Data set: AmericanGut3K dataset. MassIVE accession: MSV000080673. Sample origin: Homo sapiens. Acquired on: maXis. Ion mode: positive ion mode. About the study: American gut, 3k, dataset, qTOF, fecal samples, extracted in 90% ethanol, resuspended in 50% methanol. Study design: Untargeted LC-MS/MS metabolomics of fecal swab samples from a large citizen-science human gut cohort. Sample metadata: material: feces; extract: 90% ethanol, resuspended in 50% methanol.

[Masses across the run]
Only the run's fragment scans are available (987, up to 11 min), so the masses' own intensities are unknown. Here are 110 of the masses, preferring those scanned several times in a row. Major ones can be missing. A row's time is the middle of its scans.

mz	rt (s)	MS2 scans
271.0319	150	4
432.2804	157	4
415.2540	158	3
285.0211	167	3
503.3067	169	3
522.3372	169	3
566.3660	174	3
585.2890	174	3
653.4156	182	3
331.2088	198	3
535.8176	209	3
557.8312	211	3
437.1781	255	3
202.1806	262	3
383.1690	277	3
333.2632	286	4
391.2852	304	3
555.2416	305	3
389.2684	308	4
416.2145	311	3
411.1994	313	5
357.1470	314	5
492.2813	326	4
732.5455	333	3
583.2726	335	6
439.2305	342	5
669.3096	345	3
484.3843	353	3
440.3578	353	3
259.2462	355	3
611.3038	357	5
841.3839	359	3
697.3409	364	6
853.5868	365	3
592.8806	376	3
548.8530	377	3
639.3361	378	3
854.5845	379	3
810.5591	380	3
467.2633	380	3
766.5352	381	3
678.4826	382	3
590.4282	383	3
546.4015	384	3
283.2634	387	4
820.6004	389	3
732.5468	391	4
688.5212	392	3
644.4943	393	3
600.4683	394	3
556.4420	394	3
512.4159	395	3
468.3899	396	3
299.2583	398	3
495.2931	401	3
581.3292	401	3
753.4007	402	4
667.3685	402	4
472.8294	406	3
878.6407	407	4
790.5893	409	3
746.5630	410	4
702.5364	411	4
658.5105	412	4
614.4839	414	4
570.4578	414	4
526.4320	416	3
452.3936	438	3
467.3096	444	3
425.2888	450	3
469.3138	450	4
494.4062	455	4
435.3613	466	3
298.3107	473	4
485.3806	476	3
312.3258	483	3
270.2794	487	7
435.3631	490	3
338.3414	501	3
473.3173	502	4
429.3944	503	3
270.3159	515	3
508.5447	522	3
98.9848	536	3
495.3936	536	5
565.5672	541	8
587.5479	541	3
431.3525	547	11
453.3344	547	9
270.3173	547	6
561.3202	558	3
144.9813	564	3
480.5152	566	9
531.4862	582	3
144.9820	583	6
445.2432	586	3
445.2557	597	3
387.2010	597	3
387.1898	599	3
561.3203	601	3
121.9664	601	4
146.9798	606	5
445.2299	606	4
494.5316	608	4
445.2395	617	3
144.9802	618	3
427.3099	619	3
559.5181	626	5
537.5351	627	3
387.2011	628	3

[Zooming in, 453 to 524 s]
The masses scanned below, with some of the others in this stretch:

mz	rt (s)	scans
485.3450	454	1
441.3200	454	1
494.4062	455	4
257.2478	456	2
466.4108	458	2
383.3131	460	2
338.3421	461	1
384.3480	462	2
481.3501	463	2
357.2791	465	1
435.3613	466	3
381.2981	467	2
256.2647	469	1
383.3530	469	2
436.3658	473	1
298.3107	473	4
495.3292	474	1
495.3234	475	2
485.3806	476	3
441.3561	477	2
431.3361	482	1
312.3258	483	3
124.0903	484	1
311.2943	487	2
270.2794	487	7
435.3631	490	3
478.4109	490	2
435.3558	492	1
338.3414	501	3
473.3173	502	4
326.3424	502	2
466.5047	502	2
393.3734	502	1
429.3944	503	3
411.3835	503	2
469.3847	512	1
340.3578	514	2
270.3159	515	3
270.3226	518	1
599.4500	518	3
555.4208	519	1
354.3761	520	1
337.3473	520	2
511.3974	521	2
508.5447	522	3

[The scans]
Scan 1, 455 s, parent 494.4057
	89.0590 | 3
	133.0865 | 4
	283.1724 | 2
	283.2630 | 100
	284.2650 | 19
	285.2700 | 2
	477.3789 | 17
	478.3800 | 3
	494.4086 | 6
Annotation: Composition C26H56NO7+; not identified further. Much of the strong signal is not assigned to this ion.

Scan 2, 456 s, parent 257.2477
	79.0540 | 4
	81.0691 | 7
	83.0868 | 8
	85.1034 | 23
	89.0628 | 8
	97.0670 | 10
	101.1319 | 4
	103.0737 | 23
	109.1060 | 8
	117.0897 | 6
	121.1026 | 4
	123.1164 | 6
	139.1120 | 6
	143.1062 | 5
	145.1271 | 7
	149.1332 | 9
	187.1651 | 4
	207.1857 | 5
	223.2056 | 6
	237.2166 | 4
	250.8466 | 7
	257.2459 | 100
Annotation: Ion C16H33O2+, likely [M+H]+ of C16H32O2; structure open.

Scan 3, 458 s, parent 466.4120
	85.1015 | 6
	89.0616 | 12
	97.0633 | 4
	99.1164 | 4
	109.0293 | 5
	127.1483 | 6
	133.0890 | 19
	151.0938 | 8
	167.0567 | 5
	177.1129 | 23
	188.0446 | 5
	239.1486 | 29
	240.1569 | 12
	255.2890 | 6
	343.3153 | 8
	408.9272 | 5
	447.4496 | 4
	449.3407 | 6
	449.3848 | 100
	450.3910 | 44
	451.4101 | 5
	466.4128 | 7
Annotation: [M+NH4]+ of C25H52O6; a weak lead is CCCCCCCCCCCCCCCOCCOCCOCCOCCOCCO or something close to it. (p = 0.54).
Peak formulas, by exact mass:
- 466.4128: C25H56NO6+ (precursor)
- 449.3848: C25H53O6+ (loss of NH3)
- 239.1486: C10H23O6+
- 127.1483: C9H19+
- 99.1164: C7H15+
- 85.1015: C6H13+

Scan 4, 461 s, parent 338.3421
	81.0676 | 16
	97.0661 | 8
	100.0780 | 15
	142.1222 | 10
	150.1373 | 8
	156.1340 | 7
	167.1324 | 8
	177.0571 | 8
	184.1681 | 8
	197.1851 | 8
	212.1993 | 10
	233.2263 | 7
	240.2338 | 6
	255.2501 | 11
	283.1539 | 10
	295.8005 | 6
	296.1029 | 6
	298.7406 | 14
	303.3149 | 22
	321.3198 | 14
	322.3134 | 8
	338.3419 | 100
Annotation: Ion formula probably C22H44NO+.

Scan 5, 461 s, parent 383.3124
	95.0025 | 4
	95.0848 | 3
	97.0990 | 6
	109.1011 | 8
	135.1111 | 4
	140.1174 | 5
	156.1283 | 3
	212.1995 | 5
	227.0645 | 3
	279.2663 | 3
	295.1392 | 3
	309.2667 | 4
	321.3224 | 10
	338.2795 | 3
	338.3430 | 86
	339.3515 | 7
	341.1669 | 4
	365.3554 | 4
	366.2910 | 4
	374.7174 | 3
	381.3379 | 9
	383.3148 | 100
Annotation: Composition C21H44NaO4+; not identified further. This ion alone may not settle the call.

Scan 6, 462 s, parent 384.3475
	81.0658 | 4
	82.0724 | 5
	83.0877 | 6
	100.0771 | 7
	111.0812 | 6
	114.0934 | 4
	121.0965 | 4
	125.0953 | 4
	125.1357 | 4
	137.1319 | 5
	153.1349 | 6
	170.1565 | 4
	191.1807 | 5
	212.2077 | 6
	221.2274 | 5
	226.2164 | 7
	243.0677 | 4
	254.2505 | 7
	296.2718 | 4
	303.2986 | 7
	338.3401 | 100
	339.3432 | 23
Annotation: Ion C23H46NO3+, likely [M+H]+ of C23H45NO3; structure open. (p = 0.81).
Peak formulas, by exact mass:
- 338.3401: C22H44NO+ (loss of CH2O2)
- 226.2164: C14H28NO+ (loss of C9H18O2)
- 137.1319: C10H17+
- 111.0812: C7H11O+

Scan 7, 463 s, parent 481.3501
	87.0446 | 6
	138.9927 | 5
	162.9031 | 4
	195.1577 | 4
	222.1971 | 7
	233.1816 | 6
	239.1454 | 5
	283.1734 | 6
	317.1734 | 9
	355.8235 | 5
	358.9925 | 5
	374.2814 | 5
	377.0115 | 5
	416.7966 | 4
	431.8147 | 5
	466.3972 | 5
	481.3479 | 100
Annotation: Ion formula probably C26H50NaO6+. This ion alone may not settle the call.

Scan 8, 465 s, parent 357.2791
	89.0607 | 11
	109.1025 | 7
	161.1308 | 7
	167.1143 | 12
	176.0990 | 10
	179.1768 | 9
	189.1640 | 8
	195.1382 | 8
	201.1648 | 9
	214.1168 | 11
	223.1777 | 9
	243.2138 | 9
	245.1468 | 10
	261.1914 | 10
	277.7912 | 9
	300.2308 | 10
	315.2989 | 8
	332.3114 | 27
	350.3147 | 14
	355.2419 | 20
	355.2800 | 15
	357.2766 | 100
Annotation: Ion formula probably C24H37O2+. A better scan would help confirm this.

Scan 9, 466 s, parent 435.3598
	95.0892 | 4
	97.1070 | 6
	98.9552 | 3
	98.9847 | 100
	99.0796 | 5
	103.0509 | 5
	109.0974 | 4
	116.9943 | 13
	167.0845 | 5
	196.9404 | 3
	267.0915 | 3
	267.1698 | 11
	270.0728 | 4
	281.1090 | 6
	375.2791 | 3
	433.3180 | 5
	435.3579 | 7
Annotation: [M+H]+ of C24H51O4P; a weak lead is Tris(2-ethylhexyl)phosphate, CCCCC(CC)COP(=O)(OCC(CC)CCCC)OCC(CC)CCCC or something close to it. A better scan would help confirm this. (p = 0.55).
Peak formulas, by exact mass:
- 435.3579: C24H52O4P+ (precursor)
- 267.1698: C12H28O4P+ (loss of C12H24)
- 99.0796: C6H11O+
- 98.9847: H4O4P+
Possible structures for C24H51O4P [M+H]+ (probability):
- Tris(2-ethylhexyl)phosphate, CCCCC(CC)COP(=O)(OCC(CC)CCCC)OCC(CC)CCCC (0.31)
- didodecyl hydrogen phosphate, CCCCCCCCCCCCOP(=O)(O)OCCCCCCCCCCCC (0.06)
- trioctyl phosphate, CCCCCCCCOP(=O)(OCCCCCCCC)OCCCCCCCC (0.04)
- none of these (0.59)

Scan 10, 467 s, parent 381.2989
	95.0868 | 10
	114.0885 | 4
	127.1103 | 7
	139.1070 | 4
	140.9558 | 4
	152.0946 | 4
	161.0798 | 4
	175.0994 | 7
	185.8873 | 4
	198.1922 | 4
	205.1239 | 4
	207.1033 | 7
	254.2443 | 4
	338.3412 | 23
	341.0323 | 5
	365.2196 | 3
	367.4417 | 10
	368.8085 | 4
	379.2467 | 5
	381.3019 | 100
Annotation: Ion formula probably C23H41O4+. A better scan would help confirm this.

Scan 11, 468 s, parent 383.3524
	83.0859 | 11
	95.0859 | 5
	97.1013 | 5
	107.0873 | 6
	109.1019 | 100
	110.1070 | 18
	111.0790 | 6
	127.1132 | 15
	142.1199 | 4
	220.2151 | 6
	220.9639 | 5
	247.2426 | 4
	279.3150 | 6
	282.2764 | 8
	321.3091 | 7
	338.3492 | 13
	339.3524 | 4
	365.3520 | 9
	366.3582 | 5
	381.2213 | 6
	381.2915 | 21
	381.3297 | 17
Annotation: Ion formula probably C24H47O3+. (p = 0.84).
Peak formulas, by exact mass:
- 109.1019: C8H13+
- 97.1013: C7H13+
- 95.0859: C7H11+
- 83.0859: C6H11+

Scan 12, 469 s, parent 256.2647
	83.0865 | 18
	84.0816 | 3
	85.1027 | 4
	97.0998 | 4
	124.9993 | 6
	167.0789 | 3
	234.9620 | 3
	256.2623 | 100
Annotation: Composition C16H34NO+; not identified further. A better scan would help confirm this.

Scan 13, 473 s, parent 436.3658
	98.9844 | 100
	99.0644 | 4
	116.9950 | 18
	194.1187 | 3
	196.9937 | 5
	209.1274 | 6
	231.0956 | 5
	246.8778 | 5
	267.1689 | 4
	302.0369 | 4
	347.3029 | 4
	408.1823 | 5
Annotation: Ion formula probably C24H52O4P+. The selected precursor is its M+1 isotope peak. (p = 0.57)

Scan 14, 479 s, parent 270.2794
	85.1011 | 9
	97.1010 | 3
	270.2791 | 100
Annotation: Composition C17H36NO+; not identified further. A better scan would help confirm this. (p = 0.96).
Peak formulas, by exact mass:
- 270.2791: C17H36NO+ (precursor)
- 97.1010: C7H13+ (loss of C10H23NO)
- 85.1011: C6H13+ (loss of C11H23NO)

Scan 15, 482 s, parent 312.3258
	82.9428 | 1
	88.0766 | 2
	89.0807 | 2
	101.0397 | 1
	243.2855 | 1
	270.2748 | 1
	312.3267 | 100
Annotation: Composition C20H42NO+; not identified further. A better scan would help confirm this.

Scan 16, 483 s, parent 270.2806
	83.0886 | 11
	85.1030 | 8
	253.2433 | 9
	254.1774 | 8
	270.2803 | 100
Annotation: Ion formula probably C17H36NO+. A better scan would help confirm this.

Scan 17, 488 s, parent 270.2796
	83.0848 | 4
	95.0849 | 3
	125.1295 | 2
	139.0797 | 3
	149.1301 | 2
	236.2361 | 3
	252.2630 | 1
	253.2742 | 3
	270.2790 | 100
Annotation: Composition C17H36NO+; not identified further. (p = 0.98).
Peak formulas, by exact mass:
- 270.2790: C17H36NO+ (precursor)
- 236.2361: C16H30N+
- 95.0849: C7H11+
- 83.0848: C6H11+ (loss of C11H25NO)
Possible structures for C17H35NO [M+H]+ (probability):
- 1-aminoheptadec-3-en-2-ol, CCCCCCCCCCCCCC=CC(O)CN (0.12)
- 17-aminoheptadec-9-en-7-ol, CCCCCCC(O)CC=CCCCCCCCN (0.04)
- none of these (0.84)

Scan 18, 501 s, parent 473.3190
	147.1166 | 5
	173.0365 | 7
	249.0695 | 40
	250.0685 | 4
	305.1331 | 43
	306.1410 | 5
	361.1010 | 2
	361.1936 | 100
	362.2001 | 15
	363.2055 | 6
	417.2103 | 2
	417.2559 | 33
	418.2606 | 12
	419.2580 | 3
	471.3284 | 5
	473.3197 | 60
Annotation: Ion C29H46O3P+, likely [M+H]+ of C29H45O3P; structure open. (p = 0.92).
Peak formulas, by exact mass:
- 473.3197: C29H46O3P+ (precursor)
- 417.2559: C25H38O3P+ (loss of C4H8)
- 362.2001: C21H31O3P+•
- 361.1936: C21H30O3P+ (loss of C8H16)
- 173.0365: C7H10O3P+
- 147.1166: C11H15+
Possible structures for C29H45O3P [M+H]+ (probability):
- CC(C)(C)c1ccc(OP(C)(=O)Oc2ccc(C(C)(C)C)cc2C(C)(C)C)c(C(C)(C)C)c1 (0.25)
- bis(2,4-ditert-butylphenyl) methyl phosphite, COP(Oc1ccc(C(C)(C)C)cc1C(C)(C)C)Oc1ccc(C(C)(C)C)cc1C(C)(C)C (0.14)
- Cc1cc(C(C)(C)C)c(OP(O)Oc2ccc(C(C)(C)C)cc2C(C)(C)C)c(C(C)(C)C)c1 (0.11)
- none of these (0.50)

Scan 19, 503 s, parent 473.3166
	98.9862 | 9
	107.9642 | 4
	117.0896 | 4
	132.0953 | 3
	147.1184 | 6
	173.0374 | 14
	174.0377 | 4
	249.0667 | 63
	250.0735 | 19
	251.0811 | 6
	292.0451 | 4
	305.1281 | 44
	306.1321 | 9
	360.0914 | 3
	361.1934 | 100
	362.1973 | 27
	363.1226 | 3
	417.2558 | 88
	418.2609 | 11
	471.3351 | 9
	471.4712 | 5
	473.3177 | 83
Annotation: Ion C29H46O3P+, likely [M+H]+ of C29H45O3P; structure open. (p = 0.91). Class: Benzene and substituted derivatives.
Peak formulas, by exact mass:
- 473.3177: C29H46O3P+ (precursor)
- 417.2558: C25H38O3P+ (loss of C4H8)
- 361.1934: C21H30O3P+ (loss of C8H16)
- 305.1281: C17H22O3P+ (loss of C12H24)
- 251.0811: C13H16O3P+
- 250.0735: C13H15O3P+•
- 249.0667: C13H14O3P+
Possible structures for C29H45O3P [M+H]+ (probability):
- CC(C)(C)c1ccc(OP(C)(=O)Oc2ccc(C(C)(C)C)cc2C(C)(C)C)c(C(C)(C)C)c1 (0.25)
- bis(2,4-ditert-butylphenyl) methyl phosphite, COP(Oc1ccc(C(C)(C)C)cc1C(C)(C)C)Oc1ccc(C(C)(C)C)cc1C(C)(C)C (0.14)
- Cc1cc(C(C)(C)C)c(OP(O)Oc2ccc(C(C)(C)C)cc2C(C)(C)C)c(C(C)(C)C)c1 (0.11)
- none of these (0.50)

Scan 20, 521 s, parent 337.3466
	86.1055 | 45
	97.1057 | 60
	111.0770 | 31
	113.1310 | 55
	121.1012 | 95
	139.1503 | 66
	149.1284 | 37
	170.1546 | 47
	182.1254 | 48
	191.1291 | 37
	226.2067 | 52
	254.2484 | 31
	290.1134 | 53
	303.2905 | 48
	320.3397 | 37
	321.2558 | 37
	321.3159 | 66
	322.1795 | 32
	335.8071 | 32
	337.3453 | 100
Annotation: Ion formula probably C23H45O+. A better scan would help confirm this. Much of the strong signal is not assigned to this ion.

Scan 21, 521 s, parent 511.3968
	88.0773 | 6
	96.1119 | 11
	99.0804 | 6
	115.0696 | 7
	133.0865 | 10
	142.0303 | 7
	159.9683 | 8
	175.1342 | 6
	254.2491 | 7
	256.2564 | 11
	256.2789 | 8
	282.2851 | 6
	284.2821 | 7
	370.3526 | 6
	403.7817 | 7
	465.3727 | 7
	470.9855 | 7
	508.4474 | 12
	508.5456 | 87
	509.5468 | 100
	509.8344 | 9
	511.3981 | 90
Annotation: Ion formula probably C28H56NaO6+. A better scan would help confirm this. Much of the strong signal is not assigned to this ion.

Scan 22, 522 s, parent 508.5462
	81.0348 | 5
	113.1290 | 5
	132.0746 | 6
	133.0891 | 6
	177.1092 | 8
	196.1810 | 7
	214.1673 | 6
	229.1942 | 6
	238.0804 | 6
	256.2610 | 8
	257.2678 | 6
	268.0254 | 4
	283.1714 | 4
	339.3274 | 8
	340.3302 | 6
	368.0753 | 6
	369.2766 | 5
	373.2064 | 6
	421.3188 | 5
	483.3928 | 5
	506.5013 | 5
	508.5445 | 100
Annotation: Ion formula probably C34H70NO+. A better scan would help confirm this.

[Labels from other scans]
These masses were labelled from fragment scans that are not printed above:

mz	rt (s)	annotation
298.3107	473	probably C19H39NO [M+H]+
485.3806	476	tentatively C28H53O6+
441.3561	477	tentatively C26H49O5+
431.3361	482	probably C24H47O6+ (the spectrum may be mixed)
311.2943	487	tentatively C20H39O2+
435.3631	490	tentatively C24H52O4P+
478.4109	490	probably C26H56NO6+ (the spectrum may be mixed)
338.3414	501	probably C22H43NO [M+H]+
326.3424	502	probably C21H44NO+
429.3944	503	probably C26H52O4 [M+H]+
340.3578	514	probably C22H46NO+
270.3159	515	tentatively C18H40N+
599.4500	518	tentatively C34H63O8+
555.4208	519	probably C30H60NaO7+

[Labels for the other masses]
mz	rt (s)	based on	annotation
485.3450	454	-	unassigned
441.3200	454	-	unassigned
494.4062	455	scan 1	probably C26H56NO7+ (the spectrum may be mixed)
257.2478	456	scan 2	probably C16H32O2 [M+H]+
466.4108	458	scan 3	tentatively CCCCCCCCCCCCCCCOCCOCCOCCOCCOCCO or an isomer, C25H52O6 [M+NH4]+, usually a lab contaminant
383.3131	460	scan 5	probably C21H44NaO4+
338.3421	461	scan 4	tentatively C22H44NO+
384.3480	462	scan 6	probably C23H45NO3 [M+H]+
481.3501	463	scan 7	tentatively C26H50NaO6+
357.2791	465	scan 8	tentatively C24H37O2+
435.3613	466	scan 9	tentatively Tris(2-ethylhexyl)phosphate or an isomer, C24H51O4P [M+H]+, usually a lab contaminant
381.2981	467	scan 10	tentatively C23H41O4+
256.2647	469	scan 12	probably C16H34NO+
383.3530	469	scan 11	tentatively C24H47O3+
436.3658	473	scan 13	perhaps an isotope peak of C24H52O4P+
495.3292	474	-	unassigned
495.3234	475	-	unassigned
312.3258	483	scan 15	probably C20H42NO+
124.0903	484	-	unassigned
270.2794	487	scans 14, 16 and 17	probably C17H36NO+
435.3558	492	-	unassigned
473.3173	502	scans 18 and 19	probably C29H45O3P [M+H]+
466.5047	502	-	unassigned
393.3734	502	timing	probably [M+H-2H2O]+ of the molecule that gives 429.3944 (C26H52O4)
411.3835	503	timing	probably [M+H-H2O]+ of the molecule that gives 429.3944 (C26H52O4)
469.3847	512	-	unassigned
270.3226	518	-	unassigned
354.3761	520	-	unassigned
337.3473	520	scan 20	tentatively C23H45O+ (the spectrum may be mixed)
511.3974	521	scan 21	tentatively C28H56NaO6+ (the spectrum may be mixed)
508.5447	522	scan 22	tentatively C34H70NO+

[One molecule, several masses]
- At 503 s, 3 masses probably come from one molecule, C26H52O4: 429.3944 [M+H]+, 411.3835 [M+H-H2O]+ and 393.3734 [M+H-2H2O]+.